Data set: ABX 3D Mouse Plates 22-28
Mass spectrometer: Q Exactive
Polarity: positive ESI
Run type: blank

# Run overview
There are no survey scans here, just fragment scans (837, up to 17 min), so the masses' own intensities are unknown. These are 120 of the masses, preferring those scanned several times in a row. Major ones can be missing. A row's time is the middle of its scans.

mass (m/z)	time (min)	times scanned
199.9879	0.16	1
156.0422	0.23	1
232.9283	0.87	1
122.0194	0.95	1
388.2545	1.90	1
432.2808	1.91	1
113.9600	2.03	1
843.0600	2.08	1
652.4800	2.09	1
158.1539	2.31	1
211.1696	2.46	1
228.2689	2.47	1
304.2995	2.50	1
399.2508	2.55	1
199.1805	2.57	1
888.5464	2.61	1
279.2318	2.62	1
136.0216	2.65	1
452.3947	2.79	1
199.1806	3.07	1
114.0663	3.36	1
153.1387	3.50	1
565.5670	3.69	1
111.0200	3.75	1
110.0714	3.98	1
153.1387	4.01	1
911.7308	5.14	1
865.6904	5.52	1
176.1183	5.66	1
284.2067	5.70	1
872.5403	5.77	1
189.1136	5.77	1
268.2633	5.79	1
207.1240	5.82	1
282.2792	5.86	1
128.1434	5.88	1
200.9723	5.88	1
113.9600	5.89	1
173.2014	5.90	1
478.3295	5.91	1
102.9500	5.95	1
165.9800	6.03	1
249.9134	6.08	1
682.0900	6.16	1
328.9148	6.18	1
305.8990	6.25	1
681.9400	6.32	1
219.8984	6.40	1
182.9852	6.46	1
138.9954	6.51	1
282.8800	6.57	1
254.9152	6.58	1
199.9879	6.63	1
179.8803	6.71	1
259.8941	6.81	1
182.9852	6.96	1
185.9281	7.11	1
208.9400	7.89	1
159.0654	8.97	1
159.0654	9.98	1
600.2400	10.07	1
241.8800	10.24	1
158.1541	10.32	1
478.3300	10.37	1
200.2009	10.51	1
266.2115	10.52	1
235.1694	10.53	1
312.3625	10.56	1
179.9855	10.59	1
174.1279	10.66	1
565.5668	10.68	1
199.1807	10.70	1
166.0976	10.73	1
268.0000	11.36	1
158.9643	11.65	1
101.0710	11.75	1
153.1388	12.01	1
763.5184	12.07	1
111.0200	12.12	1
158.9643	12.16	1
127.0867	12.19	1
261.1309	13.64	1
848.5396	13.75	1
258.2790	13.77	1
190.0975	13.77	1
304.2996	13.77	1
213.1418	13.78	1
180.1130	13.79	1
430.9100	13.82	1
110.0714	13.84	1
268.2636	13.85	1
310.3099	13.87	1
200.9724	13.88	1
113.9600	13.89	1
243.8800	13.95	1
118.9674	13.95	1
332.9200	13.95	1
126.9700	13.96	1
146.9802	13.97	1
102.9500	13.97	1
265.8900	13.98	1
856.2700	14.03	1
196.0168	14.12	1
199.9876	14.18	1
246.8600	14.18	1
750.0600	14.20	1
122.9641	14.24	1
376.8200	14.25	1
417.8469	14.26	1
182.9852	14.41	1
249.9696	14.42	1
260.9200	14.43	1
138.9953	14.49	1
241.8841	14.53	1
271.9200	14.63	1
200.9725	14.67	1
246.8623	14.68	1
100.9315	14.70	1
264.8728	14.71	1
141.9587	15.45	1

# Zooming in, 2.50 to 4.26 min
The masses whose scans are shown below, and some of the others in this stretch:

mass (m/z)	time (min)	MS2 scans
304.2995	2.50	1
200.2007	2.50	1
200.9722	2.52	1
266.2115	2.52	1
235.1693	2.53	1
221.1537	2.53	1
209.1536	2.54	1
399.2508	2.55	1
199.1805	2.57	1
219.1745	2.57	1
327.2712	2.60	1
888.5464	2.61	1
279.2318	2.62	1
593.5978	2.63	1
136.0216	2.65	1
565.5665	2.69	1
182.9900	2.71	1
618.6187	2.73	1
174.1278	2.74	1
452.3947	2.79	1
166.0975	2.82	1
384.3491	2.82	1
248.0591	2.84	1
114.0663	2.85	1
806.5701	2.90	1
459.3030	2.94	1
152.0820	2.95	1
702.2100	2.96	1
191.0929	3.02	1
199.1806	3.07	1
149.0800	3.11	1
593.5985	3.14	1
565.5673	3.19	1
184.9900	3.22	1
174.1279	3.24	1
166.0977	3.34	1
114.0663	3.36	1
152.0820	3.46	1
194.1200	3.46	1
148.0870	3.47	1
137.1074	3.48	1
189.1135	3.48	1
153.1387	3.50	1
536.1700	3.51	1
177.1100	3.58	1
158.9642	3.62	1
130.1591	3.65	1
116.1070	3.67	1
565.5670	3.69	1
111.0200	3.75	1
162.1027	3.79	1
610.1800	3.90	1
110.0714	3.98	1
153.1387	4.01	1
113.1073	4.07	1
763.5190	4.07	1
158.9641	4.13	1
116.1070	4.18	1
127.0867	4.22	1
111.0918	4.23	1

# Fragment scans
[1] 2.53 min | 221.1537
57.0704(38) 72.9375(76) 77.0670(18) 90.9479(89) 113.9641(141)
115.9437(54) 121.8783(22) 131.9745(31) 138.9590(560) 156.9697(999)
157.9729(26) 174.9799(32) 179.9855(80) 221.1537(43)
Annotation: Tentative composition C14H21O2+. This spectrum alone may not be enough to confirm it. Some main peaks are unassigned, so the spectrum may be mixed.

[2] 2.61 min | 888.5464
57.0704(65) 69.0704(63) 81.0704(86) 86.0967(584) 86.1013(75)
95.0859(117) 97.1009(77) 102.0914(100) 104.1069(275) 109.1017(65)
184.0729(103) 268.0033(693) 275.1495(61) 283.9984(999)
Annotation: No annotation.

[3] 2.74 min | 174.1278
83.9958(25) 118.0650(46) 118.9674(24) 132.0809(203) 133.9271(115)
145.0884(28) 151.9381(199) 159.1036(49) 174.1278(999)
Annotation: [M+H]+ of C12H15N; a weak lead is 2,2,4-Trimethyl-1,2-dihydroquinoline, CC1=CC(C)(C)Nc2ccccc21 or something close to it.

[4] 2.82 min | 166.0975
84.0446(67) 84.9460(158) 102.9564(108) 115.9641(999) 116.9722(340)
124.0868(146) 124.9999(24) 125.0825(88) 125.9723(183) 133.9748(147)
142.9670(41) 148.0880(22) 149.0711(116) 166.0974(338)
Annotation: Tentative composition C8H12N3O+. This spectrum alone may not be enough to confirm it. Some main peaks are unassigned, so the spectrum may be mixed.

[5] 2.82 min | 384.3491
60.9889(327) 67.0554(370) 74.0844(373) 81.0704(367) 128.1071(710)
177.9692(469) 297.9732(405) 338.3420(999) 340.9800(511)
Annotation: Tentative composition C23H46NO3+. This scan alone may not settle the call.

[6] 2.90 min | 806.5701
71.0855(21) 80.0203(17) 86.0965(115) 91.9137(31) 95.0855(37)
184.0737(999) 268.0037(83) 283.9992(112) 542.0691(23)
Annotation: Fragments are those of a phosphatidylcholine. Mass fits PC 38:6, C46H80NO8P, as [M+H]+. Sum composition; the individual chains are not resolved.
Peak assignments: 86.0965: C5H12N+; 184.0737: C5H15NO4P+

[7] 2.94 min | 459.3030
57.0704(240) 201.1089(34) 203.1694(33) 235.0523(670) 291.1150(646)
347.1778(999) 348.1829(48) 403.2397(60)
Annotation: Likely formula C28H43O3P ([M+H]+, ion C28H44O3P+). Confidence 0.90. Likely class: Benzene and substituted derivatives.
Chance of each structure for C28H43O3P [M+H]+: bis(2,4-ditert-butylphenyl) hydrogen phosphite, CC(C)(C)c1ccc(OP(O)Oc2ccc(C(C)(C)C)cc2C(C)(C)C)c(C(C)(C)C)c1: 0.30; bis(3,5-ditert-butylphenyl) hydrogen phosphite, CC(C)(C)c1cc(OP(O)Oc2cc(C(C)(C)C)cc(C(C)(C)C)c2)cc(C(C)(C)C)c1: 0.03; bis(3,4-ditert-butylphenyl) hydrogen phosphite, CC(C)(C)c1ccc(OP(O)Oc2ccc(C(C)(C)C)c(C(C)(C)C)c2)cc1C(C)(C)C: 0.03; not listed: 0.64
Peak assignments: 57.0704: C4H9+; 235.0523: C12H12O3P+; 291.1150: C16H20O3P+; 347.1778: C20H28O3P+; 403.2397: C24H36O3P+ (loss of C4H8)

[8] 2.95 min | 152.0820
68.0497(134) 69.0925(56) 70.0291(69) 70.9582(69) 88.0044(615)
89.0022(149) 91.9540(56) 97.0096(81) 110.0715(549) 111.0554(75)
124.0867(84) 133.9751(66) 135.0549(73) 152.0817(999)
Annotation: Tentative composition C7H10N3O+. This scan alone may not settle the call. Confidence 0.71.
Chance of each structure for C7H11N3O2 [M+H-H2O]+: 1-Methyl-L-histidine, Cn1cnc(CC(N)C(=O)O)c1: 0.13; 3-amino-4-(1H-imidazol-5-yl)butanoic acid, NC(CC(=O)O)Cc1cnc[nH]1: 0.04; not listed: 0.83
Peak assignments: 68.0497: C4H6N+ (loss of C3H4N2O); 70.0291: C3H4NO+ (loss of C4H6N2); 110.0715: C5H8N3+ (loss of C2H2O); 111.0554: C5H7N2O+ (loss of C2H3N); 124.0867: C6H10N3+ (loss of CO); 135.0549: C7H7N2O+ (loss of NH3); 152.0817: C7H10N3O+ (precursor)

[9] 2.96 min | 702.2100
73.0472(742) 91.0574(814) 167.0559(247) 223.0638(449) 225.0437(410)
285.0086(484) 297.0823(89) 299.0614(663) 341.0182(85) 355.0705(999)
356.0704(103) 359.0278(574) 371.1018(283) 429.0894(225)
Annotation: Reads as siloxane background ion. Confidence 0.95.

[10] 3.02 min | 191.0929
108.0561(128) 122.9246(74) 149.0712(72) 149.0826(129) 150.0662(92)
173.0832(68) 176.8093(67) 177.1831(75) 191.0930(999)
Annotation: Tentative composition C9H11N4O+. Confidence 0.59.
Peak assignments: 108.0561: C5H6N3+ (loss of C4H5NO); 149.0712: C8H9N2O+ (loss of CH2N2); 149.0826: C7H9N4+ (loss of C2H2O); 150.0662: C7H8N3O+ (loss of C2H3N); 191.0930: C9H11N4O+ (precursor)

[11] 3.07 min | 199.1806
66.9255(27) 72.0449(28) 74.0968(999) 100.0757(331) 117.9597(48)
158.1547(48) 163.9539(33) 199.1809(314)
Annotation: Likely formula C11H22N2O ([M+H]+, ion C11H23N2O+). Confidence 0.83.
Chance of each structure for C11H22N2O [M+H]+: 3-cyclohexyl-1,1-diethylurea, CCN(CC)C(=O)NC1CCCCC1: 0.19; not listed: 0.81
Peak assignments: 74.0968: C4H12N+; 100.0757: C5H10NO+ (loss of C6H13N); 158.1547: C9H20NO+ (loss of C2H3N); 199.1809: C11H23N2O+ (precursor)

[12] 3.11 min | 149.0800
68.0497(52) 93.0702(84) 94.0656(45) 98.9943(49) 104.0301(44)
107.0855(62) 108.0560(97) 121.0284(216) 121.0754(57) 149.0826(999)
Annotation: Not annotated.

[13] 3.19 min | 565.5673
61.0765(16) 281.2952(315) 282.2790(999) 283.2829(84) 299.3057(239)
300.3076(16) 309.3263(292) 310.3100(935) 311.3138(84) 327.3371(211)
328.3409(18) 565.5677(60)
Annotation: [M+H]+ of C36H72N2O2; a weak lead is N-[2-(hexadecanoylamino)ethyl]octadecanamide, CCCCCCCCCCCCCCCCCC(=O)NCCNC(=O)CCCCCCCCCCCCCCC or something close to it. Confidence 0.52.
Chance of each structure for C36H72N2O2 [M+H]+: N-[2-(hexadecanoylamino)ethyl]octadecanamide, CCCCCCCCCCCCCCCCCC(=O)NCCNC(=O)CCCCCCCCCCCCCCC: 0.43; not listed: 0.57
Peak assignments: 281.2952: C18H37N2+; 282.2790: C18H36NO+; 299.3057: C18H39N2O+; 309.3263: C20H41N2+; 310.3100: C20H40NO+; 327.3371: C20H43N2O+; 565.5677: C36H73N2O2+ (precursor)

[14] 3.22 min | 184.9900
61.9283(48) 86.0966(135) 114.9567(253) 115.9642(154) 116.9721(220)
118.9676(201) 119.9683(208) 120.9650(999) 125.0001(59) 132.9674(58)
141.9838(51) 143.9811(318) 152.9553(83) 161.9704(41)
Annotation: Reads as inorganic or metal-containing ion. Confidence 0.80.

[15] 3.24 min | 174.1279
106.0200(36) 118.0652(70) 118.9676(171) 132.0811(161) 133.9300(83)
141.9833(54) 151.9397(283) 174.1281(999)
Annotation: Tentative composition C12H16N+. This scan alone may not settle the call.

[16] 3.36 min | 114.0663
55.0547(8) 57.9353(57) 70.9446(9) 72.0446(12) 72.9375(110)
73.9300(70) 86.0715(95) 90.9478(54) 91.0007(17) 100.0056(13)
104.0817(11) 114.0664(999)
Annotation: Ion formula C4H8N3O+; adduct and structure open.

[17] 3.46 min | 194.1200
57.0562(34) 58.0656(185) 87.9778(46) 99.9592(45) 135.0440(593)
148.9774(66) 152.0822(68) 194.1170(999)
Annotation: Likely formula C11H15NO2 ([M+H]+, ion C11H16NO2+). Confidence 0.85.
Chance of each structure for C11H15NO2 [M+H]+: Butyl 4-aminobenzoate, CCCCOC(=O)c1ccc(N)cc1: 0.17; pentyl pyridine-4-carboxylate, CCCCCOC(=O)c1ccncc1: 0.04; not listed: 0.79
Peak assignments: 58.0656: C3H8N+; 135.0440: C8H7O2+ (loss of C3H9N); 152.0822: C9H12O2+•; 194.1170: C11H16NO2+ (precursor)

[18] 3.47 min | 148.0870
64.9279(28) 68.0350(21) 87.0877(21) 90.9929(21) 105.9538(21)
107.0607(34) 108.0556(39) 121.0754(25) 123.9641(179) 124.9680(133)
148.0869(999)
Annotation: Tentative composition C8H10N3+. May be an in-source fragment.

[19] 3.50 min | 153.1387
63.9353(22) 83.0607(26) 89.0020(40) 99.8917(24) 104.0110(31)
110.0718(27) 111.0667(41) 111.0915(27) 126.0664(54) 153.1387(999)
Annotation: Tentative composition C9H17N2+. Another ion of the same compound would help confirm this.

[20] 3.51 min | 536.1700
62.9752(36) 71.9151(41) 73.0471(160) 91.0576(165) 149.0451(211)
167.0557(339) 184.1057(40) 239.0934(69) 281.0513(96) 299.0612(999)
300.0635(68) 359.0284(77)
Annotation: Reads as siloxane background ion. Confidence 0.95.

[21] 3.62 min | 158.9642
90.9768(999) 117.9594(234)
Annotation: Reads as salt cluster ion. This scan alone may not settle the call. Confidence 0.58.

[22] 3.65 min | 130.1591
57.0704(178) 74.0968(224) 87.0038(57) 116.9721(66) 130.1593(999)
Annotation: Ion formula C8H20N+; adduct and structure open. Confidence 1.00. Likely class: Organonitrogen compounds.
Peak assignments: 57.0704: C4H9+ (loss of C4H11N); 74.0968: C4H12N+ (loss of C4H8); 130.1593: C8H20N+ (precursor)

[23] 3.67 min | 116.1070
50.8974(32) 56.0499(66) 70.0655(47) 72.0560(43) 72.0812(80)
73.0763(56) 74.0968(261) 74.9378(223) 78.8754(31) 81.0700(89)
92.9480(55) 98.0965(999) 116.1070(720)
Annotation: Ion formula C6H14NO+; adduct and structure open. Confidence 1.00.
Peak assignments: 56.0499: C3H6N+ (loss of C3H8O); 70.0655: C4H8N+ (loss of C2H6O); 72.0812: C4H10N+ (loss of C2H4O); 74.0968: C4H12N+ (loss of C2H2O); 81.0700: C6H9+ (loss of H2O + NH3); 98.0965: C6H12N+ (loss of H2O); 116.1070: C6H14NO+ (precursor)

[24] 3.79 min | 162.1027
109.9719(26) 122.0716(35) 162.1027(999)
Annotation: Likely formula C9H11N3 ([M+H]+, ion C9H12N3+). This scan alone may not settle the call. Confidence 0.84.
Peak assignments: 122.0716: C6H8N3+ (loss of C3H4); 162.1027: C9H12N3+ (precursor)

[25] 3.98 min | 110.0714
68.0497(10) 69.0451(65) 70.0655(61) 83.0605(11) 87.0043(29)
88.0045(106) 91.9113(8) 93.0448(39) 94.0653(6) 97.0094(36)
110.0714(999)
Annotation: Ion formula C5H8N3+; adduct and structure open. Confidence 1.00.
Peak assignments: 68.0497: C4H6N+ (loss of CH2N2); 69.0451: C3H5N2+ (loss of C2H3N); 70.0655: C4H8N+ (loss of CN2); 83.0605: C4H7N2+ (loss of HCN); 93.0448: C5H5N2+ (loss of NH3); 110.0714: C5H8N3+ (precursor)

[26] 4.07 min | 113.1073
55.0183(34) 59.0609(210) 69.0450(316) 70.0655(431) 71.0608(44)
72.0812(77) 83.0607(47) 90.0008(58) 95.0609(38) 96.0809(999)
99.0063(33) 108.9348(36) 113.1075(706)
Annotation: Likely formula C6H12N2 ([M+H]+, ion C6H13N2+). Confidence 0.96.
Peak assignments: 59.0609: C2H7N2+ (loss of C4H6); 69.0450: C3H5N2+ (loss of C3H8); 70.0655: C4H8N+ (loss of C2H5N); 71.0608: C3H7N2+ (loss of C3H6); 72.0812: C4H10N+ (loss of C2H3N); 83.0607: C4H7N2+ (loss of C2H6); 96.0809: C6H10N+ (loss of NH3); 113.1075: C6H13N2+ (precursor)

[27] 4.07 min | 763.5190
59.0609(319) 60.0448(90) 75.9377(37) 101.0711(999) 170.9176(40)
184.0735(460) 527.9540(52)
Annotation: Unknown.

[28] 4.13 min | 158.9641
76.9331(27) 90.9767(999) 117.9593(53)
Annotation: Reads as salt cluster ion. Confidence 0.80.

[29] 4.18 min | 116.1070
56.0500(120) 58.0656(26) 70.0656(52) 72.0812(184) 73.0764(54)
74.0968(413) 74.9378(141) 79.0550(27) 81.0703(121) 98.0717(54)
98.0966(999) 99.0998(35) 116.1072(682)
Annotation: Ion formula C6H14NO+; adduct and structure open. Confidence 1.00.
Peak assignments: 56.0500: C3H6N+ (loss of C3H8O); 70.0656: C4H8N+ (loss of C2H6O); 72.0812: C4H10N+ (loss of C2H4O); 74.0968: C4H12N+ (loss of C2H2O); 81.0703: C6H9+ (loss of H2O + NH3); 98.0966: C6H12N+ (loss of H2O); 116.1072: C6H14NO+ (precursor)

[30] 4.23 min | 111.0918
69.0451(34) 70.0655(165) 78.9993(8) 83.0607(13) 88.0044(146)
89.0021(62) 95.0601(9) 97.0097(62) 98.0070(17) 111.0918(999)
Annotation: Ion formula C6H11N2+; adduct and structure open.

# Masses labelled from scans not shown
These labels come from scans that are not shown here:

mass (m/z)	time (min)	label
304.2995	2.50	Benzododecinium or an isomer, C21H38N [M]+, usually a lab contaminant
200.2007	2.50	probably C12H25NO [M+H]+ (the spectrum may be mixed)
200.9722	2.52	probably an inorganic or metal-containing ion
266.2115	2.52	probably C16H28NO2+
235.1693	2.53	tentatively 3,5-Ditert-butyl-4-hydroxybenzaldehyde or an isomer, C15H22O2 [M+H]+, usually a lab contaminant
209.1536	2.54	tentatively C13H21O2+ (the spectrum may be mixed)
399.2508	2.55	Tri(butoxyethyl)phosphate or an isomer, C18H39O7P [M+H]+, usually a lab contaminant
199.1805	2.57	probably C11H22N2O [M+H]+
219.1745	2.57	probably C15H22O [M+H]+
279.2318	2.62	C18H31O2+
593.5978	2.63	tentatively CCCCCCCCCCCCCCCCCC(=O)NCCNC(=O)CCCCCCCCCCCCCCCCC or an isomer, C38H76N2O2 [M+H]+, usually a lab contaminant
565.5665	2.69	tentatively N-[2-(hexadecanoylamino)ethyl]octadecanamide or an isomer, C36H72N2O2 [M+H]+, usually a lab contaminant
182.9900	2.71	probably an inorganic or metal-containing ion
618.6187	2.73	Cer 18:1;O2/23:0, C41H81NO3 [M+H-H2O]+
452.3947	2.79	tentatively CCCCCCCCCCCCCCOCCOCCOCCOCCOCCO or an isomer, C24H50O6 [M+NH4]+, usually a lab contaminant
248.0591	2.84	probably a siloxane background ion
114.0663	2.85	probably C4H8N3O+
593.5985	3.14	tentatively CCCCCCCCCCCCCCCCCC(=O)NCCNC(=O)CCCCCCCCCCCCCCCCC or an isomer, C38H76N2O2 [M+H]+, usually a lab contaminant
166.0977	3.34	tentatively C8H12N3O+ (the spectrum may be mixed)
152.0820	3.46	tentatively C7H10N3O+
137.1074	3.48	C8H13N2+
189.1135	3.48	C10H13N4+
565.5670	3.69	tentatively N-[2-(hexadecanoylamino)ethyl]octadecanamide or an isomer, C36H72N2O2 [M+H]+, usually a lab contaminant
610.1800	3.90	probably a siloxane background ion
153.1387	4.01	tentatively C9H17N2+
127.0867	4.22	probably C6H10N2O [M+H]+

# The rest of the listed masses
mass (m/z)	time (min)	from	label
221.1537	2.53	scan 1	tentatively C14H21O2+ (the spectrum may be mixed)
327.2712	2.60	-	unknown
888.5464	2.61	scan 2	unknown
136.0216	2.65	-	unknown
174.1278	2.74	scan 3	tentatively 2,2,4-Trimethyl-1,2-dihydroquinoline or an isomer, C12H15N [M+H]+, usually a lab contaminant
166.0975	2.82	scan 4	tentatively C8H12N3O+ (the spectrum may be mixed)
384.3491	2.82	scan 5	tentatively C23H46NO3+
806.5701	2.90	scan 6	PC 38:6, C46H80NO8P [M+H]+
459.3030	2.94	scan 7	probably C28H43O3P [M+H]+
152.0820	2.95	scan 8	tentatively C7H10N3O+
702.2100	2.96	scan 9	probably a siloxane background ion
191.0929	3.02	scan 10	tentatively C9H11N4O+
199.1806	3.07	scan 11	probably C11H22N2O [M+H]+
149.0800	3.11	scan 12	unknown
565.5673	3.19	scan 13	tentatively N-[2-(hexadecanoylamino)ethyl]octadecanamide or an isomer, C36H72N2O2 [M+H]+, usually a lab contaminant
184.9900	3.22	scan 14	probably an inorganic or metal-containing ion
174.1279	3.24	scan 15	tentatively C12H16N+
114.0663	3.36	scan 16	probably C4H8N3O+
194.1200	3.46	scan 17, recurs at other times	probably C11H15NO2 [M+H]+ (perhaps background, or a peak's tail)
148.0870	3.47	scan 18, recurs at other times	tentatively C8H10N3+ (perhaps background, or a peak's tail)
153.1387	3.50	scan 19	tentatively C9H17N2+
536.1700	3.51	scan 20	probably a siloxane background ion
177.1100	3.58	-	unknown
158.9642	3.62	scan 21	probably a salt cluster ion
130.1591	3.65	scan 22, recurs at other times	C8H20N+ (perhaps background, or a peak's tail)
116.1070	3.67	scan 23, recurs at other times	C6H14NO+ (perhaps background, or a peak's tail)
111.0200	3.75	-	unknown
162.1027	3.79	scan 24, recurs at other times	probably C9H11N3 [M+H]+ (perhaps background, or a peak's tail)
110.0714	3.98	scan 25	C5H8N3+
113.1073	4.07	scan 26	probably C6H12N2 [M+H]+
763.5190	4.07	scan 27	unknown
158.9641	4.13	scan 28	probably a salt cluster ion
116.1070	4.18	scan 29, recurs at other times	C6H14NO+ (perhaps background, or a peak's tail)
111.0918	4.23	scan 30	probably C6H11N2+